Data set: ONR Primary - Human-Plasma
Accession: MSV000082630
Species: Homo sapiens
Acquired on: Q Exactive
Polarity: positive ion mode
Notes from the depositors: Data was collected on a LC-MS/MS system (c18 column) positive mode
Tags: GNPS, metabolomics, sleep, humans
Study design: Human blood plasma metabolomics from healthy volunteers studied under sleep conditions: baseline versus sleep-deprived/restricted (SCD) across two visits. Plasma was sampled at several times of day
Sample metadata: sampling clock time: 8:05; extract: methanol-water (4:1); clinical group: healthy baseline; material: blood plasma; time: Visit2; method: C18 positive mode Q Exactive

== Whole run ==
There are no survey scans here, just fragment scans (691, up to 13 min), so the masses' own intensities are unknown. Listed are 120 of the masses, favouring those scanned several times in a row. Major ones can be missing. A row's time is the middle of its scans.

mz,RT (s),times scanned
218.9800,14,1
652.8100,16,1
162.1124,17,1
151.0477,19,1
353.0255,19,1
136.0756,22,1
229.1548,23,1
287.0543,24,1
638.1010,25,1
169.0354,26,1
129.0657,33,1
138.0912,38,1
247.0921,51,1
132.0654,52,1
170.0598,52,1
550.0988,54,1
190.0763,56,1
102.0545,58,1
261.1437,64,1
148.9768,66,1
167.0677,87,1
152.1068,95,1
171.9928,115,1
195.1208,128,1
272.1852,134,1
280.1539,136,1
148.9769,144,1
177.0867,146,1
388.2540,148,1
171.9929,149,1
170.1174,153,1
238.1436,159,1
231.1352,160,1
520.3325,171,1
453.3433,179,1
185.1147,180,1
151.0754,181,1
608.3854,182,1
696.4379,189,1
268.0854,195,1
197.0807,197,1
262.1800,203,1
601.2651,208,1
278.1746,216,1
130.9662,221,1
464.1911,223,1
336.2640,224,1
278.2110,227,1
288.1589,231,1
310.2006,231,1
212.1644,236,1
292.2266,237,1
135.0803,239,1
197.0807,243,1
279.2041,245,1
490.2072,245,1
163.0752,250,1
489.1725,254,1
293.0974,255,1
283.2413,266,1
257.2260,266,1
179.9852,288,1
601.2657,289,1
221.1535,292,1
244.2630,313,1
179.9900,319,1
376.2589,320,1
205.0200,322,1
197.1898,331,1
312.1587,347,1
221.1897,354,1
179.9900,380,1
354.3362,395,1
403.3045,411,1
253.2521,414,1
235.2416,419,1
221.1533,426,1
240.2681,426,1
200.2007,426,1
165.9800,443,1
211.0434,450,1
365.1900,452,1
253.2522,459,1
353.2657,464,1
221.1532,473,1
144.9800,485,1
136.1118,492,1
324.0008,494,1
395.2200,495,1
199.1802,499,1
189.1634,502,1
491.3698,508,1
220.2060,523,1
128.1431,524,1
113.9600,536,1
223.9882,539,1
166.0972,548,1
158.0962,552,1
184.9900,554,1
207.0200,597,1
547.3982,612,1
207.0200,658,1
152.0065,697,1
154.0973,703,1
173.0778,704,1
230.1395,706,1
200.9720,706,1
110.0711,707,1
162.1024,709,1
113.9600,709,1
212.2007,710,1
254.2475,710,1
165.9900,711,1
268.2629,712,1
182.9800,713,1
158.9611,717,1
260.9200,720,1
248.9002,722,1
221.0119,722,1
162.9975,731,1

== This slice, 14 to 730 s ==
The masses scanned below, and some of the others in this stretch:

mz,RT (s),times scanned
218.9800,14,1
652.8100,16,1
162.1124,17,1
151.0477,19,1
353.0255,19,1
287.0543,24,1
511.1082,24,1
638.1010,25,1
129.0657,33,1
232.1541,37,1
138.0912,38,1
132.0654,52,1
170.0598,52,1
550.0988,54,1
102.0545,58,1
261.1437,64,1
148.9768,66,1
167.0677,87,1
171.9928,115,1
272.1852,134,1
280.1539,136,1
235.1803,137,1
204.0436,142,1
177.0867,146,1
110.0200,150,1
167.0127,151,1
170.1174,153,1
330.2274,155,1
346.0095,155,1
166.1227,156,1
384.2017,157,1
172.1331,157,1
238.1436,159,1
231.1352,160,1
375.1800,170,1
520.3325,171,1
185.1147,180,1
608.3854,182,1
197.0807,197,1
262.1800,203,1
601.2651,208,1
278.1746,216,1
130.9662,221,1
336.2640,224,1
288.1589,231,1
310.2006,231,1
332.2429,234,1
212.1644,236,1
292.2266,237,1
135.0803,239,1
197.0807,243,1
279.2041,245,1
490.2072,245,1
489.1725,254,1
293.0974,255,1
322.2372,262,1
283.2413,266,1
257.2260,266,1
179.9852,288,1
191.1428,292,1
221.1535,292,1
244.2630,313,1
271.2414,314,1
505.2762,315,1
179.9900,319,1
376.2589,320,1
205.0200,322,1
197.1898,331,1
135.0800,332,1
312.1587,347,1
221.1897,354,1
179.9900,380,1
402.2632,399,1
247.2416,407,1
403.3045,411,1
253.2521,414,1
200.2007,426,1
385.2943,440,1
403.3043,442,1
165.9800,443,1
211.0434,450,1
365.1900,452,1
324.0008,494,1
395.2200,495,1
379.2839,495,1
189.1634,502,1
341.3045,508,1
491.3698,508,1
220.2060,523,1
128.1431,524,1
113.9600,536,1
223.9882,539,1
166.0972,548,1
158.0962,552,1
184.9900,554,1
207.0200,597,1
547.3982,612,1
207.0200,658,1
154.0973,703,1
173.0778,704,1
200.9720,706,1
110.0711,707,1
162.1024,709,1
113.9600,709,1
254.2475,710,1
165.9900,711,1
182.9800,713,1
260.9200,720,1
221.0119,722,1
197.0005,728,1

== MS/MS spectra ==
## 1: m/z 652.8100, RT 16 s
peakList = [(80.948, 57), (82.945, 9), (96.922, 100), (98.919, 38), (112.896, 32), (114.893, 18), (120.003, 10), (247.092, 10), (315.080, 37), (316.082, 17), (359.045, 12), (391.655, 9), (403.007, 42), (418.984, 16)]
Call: Reads as inorganic or metal-containing ion. (p = 0.80)

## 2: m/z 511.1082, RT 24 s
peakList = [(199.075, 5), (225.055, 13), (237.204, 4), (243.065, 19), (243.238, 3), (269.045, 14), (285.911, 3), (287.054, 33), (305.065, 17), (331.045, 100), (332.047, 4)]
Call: Formula C22H22O14 ([M+H]+), rings plus double bonds: 12. No structure assigned.
Peak formulas, by exact mass:
331.045: C16H11O8+
305.065: C15H13O7+
287.054: C15H11O6+
269.045: C15H9O5+
243.065: C14H11O4+
225.055: C14H9O3+
199.075: C13H11O2+

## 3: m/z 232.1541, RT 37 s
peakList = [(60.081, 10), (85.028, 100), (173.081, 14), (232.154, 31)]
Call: The ion is C11H22NO4+. (p = 1.00). Class: Fatty Acyls.
Peak formulas, by exact mass:
232.154: precursor
173.081: C8H13O4+ (C3H9N lost)
85.028: C4H5O2+
60.081: C3H10N+

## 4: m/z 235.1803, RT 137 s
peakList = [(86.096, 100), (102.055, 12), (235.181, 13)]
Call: C14H23N2O+; most likely C14H22N2O as [M+H]+. No structure assigned. (p = 0.99). Class: Benzene and substituted derivatives.
Peak formulas, by exact mass:
235.181: precursor
86.096: C5H12N+

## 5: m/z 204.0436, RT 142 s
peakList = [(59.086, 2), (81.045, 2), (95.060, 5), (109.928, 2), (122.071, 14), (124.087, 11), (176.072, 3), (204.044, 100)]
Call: The ion is C6H10N3O3S+. (p = 0.99).
Peak formulas, by exact mass:
204.044: precursor
124.087: C6H10N3+ (SO3 lost)
122.071: C6H8N3+ (H2O3S lost)
95.060: C5H7N2+
81.045: C4H5N2+

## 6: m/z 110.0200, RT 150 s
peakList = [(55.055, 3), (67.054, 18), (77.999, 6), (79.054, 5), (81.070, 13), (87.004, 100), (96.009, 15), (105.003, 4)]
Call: Reads as inorganic or metal-containing ion. A better scan would help confirm this. (p = 0.90)

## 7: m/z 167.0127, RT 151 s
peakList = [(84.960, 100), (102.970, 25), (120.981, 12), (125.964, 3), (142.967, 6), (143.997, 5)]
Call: Reads as inorganic or metal-containing ion. (p = 0.80)

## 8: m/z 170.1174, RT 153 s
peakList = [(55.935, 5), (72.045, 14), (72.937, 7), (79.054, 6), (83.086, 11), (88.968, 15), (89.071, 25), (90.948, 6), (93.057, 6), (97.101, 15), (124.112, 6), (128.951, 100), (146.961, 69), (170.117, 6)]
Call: The ion is C9H16NO2+. Much of the strong signal is not assigned to this ion.

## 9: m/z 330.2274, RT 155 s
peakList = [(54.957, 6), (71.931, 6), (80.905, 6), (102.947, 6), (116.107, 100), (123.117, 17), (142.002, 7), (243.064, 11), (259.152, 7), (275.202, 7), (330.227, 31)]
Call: Tentative composition C17H32NO5+. A better scan would help confirm this. (p = 0.88).
Peak formulas, by exact mass:
330.227: precursor
123.117: C9H15+
116.107: C6H14NO+
Chance of each structure for C17H31NO5 [M+H]+:
0.09 CCOCCCN(CC(C)C(=O)OC)C(=O)C(C)OCC1CC1
0.03 CCOCCCN(CC(C)C(=O)O)C(=O)C(C)C1CCOCC1
0.88 not listed

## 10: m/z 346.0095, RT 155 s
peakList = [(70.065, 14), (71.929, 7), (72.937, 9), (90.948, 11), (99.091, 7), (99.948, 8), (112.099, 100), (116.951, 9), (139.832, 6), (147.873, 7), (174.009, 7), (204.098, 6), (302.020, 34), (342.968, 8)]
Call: Losses from the precursor: CO2 to 302.020. Small ions: 99.091 C5H11N2+, 70.065 C4H8N+.

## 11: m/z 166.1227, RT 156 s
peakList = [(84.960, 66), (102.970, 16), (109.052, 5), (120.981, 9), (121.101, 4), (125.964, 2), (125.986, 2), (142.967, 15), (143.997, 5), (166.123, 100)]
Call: Tentative composition C10H16NO+.

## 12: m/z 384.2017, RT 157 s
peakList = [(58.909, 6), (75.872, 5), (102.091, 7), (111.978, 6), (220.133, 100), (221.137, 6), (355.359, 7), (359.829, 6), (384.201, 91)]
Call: Tentative composition C19H30NO7+. (p = 0.66).
Peak formulas, by exact mass:
384.201: precursor
220.133: C13H18NO2+
102.091: C5H12NO+

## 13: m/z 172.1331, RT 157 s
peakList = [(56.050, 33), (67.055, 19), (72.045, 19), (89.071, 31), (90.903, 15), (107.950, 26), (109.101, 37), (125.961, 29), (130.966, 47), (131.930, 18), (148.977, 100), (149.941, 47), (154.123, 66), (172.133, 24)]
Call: The ion is C9H18NO2+. Much of the strong signal is not assigned to this ion.

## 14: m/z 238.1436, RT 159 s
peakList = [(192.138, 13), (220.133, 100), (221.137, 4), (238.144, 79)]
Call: C13H20NO3+; most likely C13H19NO3 as [M+H]+. No structure assigned. (p = 0.81).
Peak formulas, by exact mass:
238.144: precursor
220.133: C13H18NO2+ (H2O lost)
192.138: C12H18NO+ (CH2O2 lost)

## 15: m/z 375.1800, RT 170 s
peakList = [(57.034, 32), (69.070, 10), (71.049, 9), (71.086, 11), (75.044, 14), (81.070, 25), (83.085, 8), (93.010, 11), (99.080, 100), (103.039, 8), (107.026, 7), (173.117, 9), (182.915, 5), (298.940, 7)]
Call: Best formula C21H26O6 as [M+H]+; not identified further.
Peak formulas, by exact mass:
173.117: C9H17O3+
103.039: C4H7O3+
99.080: C6H11O+
83.085: C6H11+
81.070: C6H9+
75.044: C3H7O2+
71.086: C5H11+
71.049: C4H7O+
69.070: C5H9+
57.034: C3H5O+

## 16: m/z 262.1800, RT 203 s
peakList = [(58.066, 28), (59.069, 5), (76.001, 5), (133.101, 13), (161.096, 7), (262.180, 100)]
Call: The ion is C16H24NO2+. (p = 0.99).
Peak formulas, by exact mass:
262.180: precursor
161.096: C11H13O+
133.101: C10H13+
58.066: C3H8N+
Chance of each structure for C16H25NO3 [M+H-H2O]+:
0.25 Axomadol, COc1cccc(C2(O)CC(O)CCC2CN(C)C)c1
0.75 not listed

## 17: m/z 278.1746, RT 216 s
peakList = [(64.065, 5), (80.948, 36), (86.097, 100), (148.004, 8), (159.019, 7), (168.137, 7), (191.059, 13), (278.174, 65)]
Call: Tentative composition C16H24NO3+. A better scan would help confirm this. (p = 0.82).
Peak formulas, by exact mass:
278.174: precursor
168.137: C10H18NO+
86.097: C5H12N+

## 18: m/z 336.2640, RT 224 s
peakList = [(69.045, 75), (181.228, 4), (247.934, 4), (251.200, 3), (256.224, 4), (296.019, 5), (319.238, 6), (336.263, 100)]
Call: C19H34N3O2+; most likely C19H33N3O2 as [M+H]+. No structure assigned. (p = 0.78).
Peak formulas, by exact mass:
336.263: precursor
319.238: C19H31N2O2+ (NH3 lost)
251.200: C16H27O2+ (C3H7N3 lost)
69.045: C3H5N2+
Chance of each structure for C19H33N3O2 [M+H]+:
0.12 NC(=O)CCCCCCCCCCCCCCC(=O)n1ccnc1 (in silico)
0.04 11-amino-4-(1H-pyrrol-2-ylamino)pentadec-2-enoic acid, CCCCC(N)CCCCCCC(C=CC(=O)O)Nc1ccc[nH]1
0.84 not listed

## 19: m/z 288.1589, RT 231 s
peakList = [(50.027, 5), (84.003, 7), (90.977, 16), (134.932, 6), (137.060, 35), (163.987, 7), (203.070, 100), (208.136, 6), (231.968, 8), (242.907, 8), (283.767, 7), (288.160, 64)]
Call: The ion is C17H22NO3+. (p = 0.97). Class: Phenols. A better scan would help confirm this.
Peak formulas, by exact mass:
288.160: precursor
203.070: C12H11O3+ (C5H11N lost)
137.060: C8H9O2+

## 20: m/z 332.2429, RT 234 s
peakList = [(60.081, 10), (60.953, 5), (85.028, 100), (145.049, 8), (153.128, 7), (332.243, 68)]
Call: CAR 10:0;O, C17H33NO5, [M+H]+; acylcarnitine by its class-specific fragments. Only the carbons, unsaturation and extra oxygens of the chain are known.
Peak formulas, by exact mass:
332.243: precursor
153.128: C10H17O+
145.049: C6H9O4+
85.028: C4H5O2+
60.081: C3H10N+

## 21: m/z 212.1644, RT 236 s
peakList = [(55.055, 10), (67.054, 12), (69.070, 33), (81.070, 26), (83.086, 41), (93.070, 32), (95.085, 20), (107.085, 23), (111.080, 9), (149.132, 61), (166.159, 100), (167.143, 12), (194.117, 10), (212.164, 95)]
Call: The ion is C12H22NO2+. (p = 1.00).
Peak formulas, by exact mass:
212.164: precursor
167.143: C11H19O+ (CH3NO lost)
166.159: C11H20N+ (CH2O2 lost)
149.132: C11H17+ (CH5NO2 lost)
111.080: C7H11O+
107.085: C8H11+
95.085: C7H11+
93.070: C7H9+
83.086: C6H11+
81.070: C6H9+
69.070: C5H9+
67.054: C5H7+
55.055: C4H7+

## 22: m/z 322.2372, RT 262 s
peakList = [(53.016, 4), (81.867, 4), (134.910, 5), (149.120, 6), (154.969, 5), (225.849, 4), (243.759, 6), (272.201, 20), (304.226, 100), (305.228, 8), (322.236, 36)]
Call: C19H32NO3+; most likely C19H31NO3 as [M+H]+. No structure assigned. (p = 0.97).
Peak formulas, by exact mass:
322.236: precursor
304.226: C19H30NO2+ (H2O lost)
272.201: C18H26NO+

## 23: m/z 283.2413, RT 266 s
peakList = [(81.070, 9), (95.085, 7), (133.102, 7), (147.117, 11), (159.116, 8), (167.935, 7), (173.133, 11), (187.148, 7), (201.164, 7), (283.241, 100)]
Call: The ion is C21H31+. (p = 0.99).
Peak formulas, by exact mass:
283.241: precursor
201.164: C15H21+ (C6H10 lost)
187.148: C14H19+ (C7H12 lost)
173.133: C13H17+
159.116: C12H15+
147.117: C11H15+
133.102: C10H13+
95.085: C7H11+
81.070: C6H9+

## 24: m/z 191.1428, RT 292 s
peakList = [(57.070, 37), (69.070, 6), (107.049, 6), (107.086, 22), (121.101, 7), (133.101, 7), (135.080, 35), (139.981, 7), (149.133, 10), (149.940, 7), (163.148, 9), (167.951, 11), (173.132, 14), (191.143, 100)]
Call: The ion is C13H19O+. (p = 1.00).
Peak formulas, by exact mass:
191.143: precursor
173.132: C13H17+ (H2O lost)
163.148: C12H19+ (CO lost)
149.133: C11H17+ (C2H2O lost)
135.080: C9H11O+ (C4H8 lost)
133.101: C10H13+ (C3H6O lost)
121.101: C9H13+ (C4H6O lost)
107.086: C8H11+ (C5H8O lost)
107.049: C7H7O+ (C6H12 lost)
69.070: C5H9+
57.070: C4H9+

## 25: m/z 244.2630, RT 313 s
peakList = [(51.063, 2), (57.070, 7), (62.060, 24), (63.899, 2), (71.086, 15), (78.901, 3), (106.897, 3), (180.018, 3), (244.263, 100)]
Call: C15H34NO+; most likely C15H33NO as [M+H]+. No structure assigned. (p = 0.95).
Peak formulas, by exact mass:
244.263: precursor
71.086: C5H11+
62.060: C2H8NO+
57.070: C4H9+
Chance of each structure for C15H33NO [M+H]+:
0.15 2-(tridecan-2-ylamino)ethanol, CCCCCCCCCCCC(C)NCCO
0.85 not listed

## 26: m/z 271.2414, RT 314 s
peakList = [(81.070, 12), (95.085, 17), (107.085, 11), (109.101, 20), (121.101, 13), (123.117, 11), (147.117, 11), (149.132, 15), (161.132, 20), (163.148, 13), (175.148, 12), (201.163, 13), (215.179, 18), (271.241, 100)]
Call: The ion is C20H31+. (p = 1.00).
Peak formulas, by exact mass:
271.241: precursor
215.179: C16H23+ (C4H8 lost)
201.163: C15H21+ (C5H10 lost)
175.148: C13H19+ (C7H12 lost)
163.148: C12H19+
161.132: C12H17+
149.132: C11H17+
147.117: C11H15+
123.117: C9H15+
121.101: C9H13+
109.101: C8H13+
107.085: C8H11+
95.085: C7H11+
81.070: C6H9+

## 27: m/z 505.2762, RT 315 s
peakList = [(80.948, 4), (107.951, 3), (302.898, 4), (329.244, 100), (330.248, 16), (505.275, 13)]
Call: Tentative composition C26H42NaO8+. (p = 0.82).
Peak formulas, by exact mass:
505.275: precursor
329.244: C20H34NaO2+

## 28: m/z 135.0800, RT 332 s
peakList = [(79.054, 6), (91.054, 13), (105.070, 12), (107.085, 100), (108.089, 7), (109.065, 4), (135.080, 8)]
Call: C9H11O+; most likely C9H10O as [M+H]+. No structure assigned. (p = 0.88). Class: Benzene and substituted derivatives.
Peak formulas, by exact mass:
135.080: precursor
109.065: C7H9O+ (C2H2 lost)
107.085: C8H11+ (CO lost)
105.070: C8H9+ (CH2O lost)
91.054: C7H7+ (C2H4O lost)
79.054: C6H7+ (C3H4O lost)
Chance of each structure for C9H10O [M+H]+:
0.15 3,4-Dimethylbenzaldehyde, Cc1ccc(C=O)cc1C
0.07 2,4-Dimethylbenzaldehyde, Cc1ccc(C=O)c(C)c1
0.04 3,5-Dimethylbenzaldehyde, Cc1cc(C)cc(C=O)c1
0.74 not listed

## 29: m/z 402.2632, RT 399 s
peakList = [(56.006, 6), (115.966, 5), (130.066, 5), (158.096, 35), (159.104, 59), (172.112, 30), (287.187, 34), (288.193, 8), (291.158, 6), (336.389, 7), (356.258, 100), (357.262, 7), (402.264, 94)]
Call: C24H36NO4+; most likely C24H35NO4 as [M+H]+. No structure assigned. (p = 0.95).
Peak formulas, by exact mass:
402.264: precursor
356.258: C23H34NO2+ (CH2O2 lost)
291.158: C17H23O4+
287.187: C18H25NO2+•
172.112: C12H14N+
159.104: C11H13N+•
158.096: C11H12N+
130.066: C9H8N+

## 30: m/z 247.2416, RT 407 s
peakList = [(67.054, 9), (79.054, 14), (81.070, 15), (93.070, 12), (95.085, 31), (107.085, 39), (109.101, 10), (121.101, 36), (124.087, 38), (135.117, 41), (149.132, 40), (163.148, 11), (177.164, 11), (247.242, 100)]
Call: The ion is C18H31+. (p = 1.00).
Peak formulas, by exact mass:
247.242: precursor
177.164: C13H21+ (C5H10 lost)
163.148: C12H19+ (C6H12 lost)
149.132: C11H17+ (C7H14 lost)
135.117: C10H15+
121.101: C9H13+
109.101: C8H13+
107.085: C8H11+
95.085: C7H11+
93.070: C7H9+
81.070: C6H9+
79.054: C6H7+
67.054: C5H7+

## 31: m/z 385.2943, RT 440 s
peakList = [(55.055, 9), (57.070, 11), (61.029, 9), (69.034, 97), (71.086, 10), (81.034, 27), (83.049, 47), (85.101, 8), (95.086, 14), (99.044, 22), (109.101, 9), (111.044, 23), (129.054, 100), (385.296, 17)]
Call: The ion is C22H41O5+. (p = 1.00).
Peak formulas, by exact mass:
385.296: precursor
129.054: C6H9O3+
111.044: C6H7O2+
109.101: C8H13+
99.044: C5H7O2+
95.086: C7H11+
85.101: C6H13+
83.049: C5H7O+
81.034: C5H5O+
71.086: C5H11+
69.034: C4H5O+
61.029: C2H5O2+
57.070: C4H9+
55.055: C4H7+

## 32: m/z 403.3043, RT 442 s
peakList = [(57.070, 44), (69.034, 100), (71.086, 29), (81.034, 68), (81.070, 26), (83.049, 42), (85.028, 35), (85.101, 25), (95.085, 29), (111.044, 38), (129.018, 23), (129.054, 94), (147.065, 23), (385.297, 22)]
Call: Tentatively Span 40, CCCCCCCCCCCCCCCC(=O)OCC(O)C1OCC(O)C1O or a related isomer (C22H42O6, [M+H]+). (p = 0.66). Class: Fatty Acyls.
Peak formulas, by exact mass:
147.065: C6H11O4+
129.054: C6H9O3+
129.018: C5H5O4+
111.044: C6H7O2+
95.085: C7H11+
85.101: C6H13+
85.028: C4H5O2+
83.049: C5H7O+
81.070: C6H9+
81.034: C5H5O+
71.086: C5H11+
69.034: C4H5O+
57.070: C4H9+

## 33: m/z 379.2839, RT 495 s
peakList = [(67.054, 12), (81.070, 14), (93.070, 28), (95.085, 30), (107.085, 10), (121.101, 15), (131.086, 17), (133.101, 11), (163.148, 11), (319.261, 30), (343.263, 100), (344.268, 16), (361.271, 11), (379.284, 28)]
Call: The ion is C23H39O4+. (p = 1.00).
Peak formulas, by exact mass:
379.284: precursor
343.263: C23H35O2+ (2 H2O lost)
163.148: C12H19+
133.101: C10H13+
131.086: C10H11+
121.101: C9H13+
107.085: C8H11+
95.085: C7H11+
93.070: C7H9+
81.070: C6H9+
67.054: C5H7+

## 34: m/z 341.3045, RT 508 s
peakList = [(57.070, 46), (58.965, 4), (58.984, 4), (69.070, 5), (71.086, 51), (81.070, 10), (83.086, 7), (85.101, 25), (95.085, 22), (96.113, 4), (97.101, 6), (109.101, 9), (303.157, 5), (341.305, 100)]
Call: The ion is C21H41O3+. (p = 1.00). Class: Glycerolipids.
Peak formulas, by exact mass:
341.305: precursor
109.101: C8H13+
97.101: C7H13+
95.085: C7H11+
85.101: C6H13+
83.086: C6H11+
81.070: C6H9+
71.086: C5H11+
69.070: C5H9+
57.070: C4H9+

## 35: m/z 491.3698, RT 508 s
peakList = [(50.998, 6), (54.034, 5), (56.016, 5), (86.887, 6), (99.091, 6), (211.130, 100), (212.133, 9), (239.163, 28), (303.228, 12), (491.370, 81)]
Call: Formula candidates: C26H47N6O3+ 0.12. Small ions: 99.091 C5H11N2+, 54.034 C3H4N+.

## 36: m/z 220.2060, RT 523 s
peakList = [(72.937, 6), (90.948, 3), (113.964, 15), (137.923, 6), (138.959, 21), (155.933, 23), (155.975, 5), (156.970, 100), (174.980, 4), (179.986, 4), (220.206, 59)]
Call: Reads as inorganic or metal-containing ion. (p = 0.80)

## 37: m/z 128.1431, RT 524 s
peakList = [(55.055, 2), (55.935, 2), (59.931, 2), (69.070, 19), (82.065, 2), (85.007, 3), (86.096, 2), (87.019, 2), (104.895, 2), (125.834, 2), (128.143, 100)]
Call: C8H18N+; most likely C8H17N as [M+H]+. No structure assigned. (p = 0.95).
Peak formulas, by exact mass:
128.143: precursor
86.096: C5H12N+ (C3H6 lost)
69.070: C5H9+ (C3H9N lost)
55.055: C4H7+ (C4H11N lost)
Chance of each structure:
0.05 Coniine, CCCC1CCCCN1 as [M+H]+
0.04 heptaminol, CC(N)CCCC(C)(C)O as [M+H-H2O]+
0.04 azonane, C1CCCCNCCC1 as [M+H]+
0.87 not listed

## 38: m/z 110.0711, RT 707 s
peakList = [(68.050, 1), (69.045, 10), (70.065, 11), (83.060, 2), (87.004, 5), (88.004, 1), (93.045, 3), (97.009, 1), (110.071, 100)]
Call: The ion is C5H8N3+. (p = 1.00).
Peak formulas, by exact mass:
110.071: precursor
93.045: C5H5N2+ (NH3 lost)
83.060: C4H7N2+ (HCN lost)
70.065: C4H8N+ (CN2 lost)
69.045: C3H5N2+ (C2H3N lost)
68.050: C4H6N+ (CH2N2 lost)

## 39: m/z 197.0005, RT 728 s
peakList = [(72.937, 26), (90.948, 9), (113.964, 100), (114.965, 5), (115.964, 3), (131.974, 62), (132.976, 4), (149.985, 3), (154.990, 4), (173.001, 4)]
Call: Reads as inorganic or metal-containing ion. (p = 0.80)

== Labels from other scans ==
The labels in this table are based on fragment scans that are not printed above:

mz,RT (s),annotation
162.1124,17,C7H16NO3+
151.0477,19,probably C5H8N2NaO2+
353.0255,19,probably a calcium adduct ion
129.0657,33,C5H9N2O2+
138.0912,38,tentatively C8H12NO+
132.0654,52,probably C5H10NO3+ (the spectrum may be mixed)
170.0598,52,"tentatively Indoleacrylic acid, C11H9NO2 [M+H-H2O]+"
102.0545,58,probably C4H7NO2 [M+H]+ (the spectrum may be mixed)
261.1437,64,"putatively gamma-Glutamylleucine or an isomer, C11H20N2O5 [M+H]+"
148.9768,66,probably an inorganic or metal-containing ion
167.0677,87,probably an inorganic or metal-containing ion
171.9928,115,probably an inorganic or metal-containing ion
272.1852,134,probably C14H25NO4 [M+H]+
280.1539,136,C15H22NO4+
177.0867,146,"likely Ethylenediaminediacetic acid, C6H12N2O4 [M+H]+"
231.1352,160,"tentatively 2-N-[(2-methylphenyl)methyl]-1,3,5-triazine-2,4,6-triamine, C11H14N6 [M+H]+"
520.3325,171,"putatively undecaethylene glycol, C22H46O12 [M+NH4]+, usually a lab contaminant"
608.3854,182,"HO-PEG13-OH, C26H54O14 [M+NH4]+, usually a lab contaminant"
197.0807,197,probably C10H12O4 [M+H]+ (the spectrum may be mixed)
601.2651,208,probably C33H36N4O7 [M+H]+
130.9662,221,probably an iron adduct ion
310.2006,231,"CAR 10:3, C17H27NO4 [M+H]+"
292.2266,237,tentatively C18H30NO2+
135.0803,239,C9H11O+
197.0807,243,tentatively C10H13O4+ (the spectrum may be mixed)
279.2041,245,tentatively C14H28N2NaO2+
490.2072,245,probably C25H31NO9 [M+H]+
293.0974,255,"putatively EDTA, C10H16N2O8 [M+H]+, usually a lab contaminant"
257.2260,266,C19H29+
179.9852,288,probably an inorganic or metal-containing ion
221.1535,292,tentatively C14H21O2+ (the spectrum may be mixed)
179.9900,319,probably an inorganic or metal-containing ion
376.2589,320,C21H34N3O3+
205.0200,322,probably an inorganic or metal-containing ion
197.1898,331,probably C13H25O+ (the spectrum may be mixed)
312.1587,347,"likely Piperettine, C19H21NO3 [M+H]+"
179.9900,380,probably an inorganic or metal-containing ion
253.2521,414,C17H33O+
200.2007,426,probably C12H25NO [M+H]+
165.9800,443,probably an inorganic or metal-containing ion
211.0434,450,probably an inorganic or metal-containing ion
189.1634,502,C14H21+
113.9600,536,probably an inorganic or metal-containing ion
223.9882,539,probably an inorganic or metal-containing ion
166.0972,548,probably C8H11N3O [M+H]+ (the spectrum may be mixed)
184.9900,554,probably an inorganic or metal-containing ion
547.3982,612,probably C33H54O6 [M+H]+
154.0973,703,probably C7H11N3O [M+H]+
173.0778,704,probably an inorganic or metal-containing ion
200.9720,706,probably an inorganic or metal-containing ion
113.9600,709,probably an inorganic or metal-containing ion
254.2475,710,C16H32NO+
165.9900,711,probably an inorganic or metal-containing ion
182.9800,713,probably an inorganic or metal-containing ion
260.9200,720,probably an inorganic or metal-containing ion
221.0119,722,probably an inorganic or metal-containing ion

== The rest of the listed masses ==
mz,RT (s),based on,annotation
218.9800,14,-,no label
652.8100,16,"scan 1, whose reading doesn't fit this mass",no label
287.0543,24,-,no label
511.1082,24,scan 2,probably C22H22O14 [M+H]+
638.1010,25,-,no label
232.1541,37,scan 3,C11H22NO4+
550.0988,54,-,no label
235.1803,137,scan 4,probably C14H22N2O [M+H]+
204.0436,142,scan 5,C6H10N3O3S+
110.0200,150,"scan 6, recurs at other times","probably an inorganic or metal-containing ion (perhaps background, or a peak's tail)"
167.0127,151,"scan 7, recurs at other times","probably an inorganic or metal-containing ion (perhaps background, or a peak's tail)"
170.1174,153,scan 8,probably C9H16NO2+ (the spectrum may be mixed)
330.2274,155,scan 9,tentatively C17H32NO5+
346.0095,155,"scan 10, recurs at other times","no label (perhaps background, or a peak's tail)"
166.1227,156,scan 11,tentatively C10H16NO+
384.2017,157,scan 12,tentatively C19H30NO7+
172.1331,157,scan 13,probably C9H18NO2+ (the spectrum may be mixed)
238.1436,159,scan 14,probably C13H19NO3 [M+H]+
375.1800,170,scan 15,probably C21H26O6 [M+H]+
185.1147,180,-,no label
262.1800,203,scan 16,C16H24NO2+
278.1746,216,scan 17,tentatively C16H24NO3+
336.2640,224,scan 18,probably C19H33N3O2 [M+H]+
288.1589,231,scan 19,probably C17H22NO3+
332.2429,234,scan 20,"CAR 10:0;O, C17H33NO5 [M+H]+"
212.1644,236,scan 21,C12H22NO2+
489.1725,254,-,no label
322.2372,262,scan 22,probably C19H31NO3 [M+H]+
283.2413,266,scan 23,C21H31+
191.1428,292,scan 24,C13H19O+
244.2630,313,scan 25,probably C15H33NO [M+H]+
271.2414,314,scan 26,C20H31+
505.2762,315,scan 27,tentatively C26H42NaO8+
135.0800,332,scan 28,probably C9H10O [M+H]+
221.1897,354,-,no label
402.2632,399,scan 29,probably C24H35NO4 [M+H]+
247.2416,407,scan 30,C18H31+
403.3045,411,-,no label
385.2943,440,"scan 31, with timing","probably [M+H-H2O]+ of the molecule that gives 403.3043 (tentatively Span 40 or an isomer), usually a lab contaminant"
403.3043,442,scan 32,"tentatively Span 40 or an isomer, C22H42O6 [M+H]+, usually a lab contaminant"
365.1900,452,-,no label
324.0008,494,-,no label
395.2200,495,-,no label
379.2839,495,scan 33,C23H39O4+
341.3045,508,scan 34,C21H41O3+
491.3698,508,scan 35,no label
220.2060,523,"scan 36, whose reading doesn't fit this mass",no label
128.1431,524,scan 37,probably C8H17N [M+H]+
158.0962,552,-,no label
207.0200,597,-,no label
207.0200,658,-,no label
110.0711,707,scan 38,C5H8N3+
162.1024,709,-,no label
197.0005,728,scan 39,probably an inorganic or metal-containing ion

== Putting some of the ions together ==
- At 442 s, 2 masses probably come from one molecule, tentatively Span 40 or an isomer (C22H42O6), usually a lab contaminant: 403.3043 [M+H]+ and 385.2943 [M+H-H2O]+.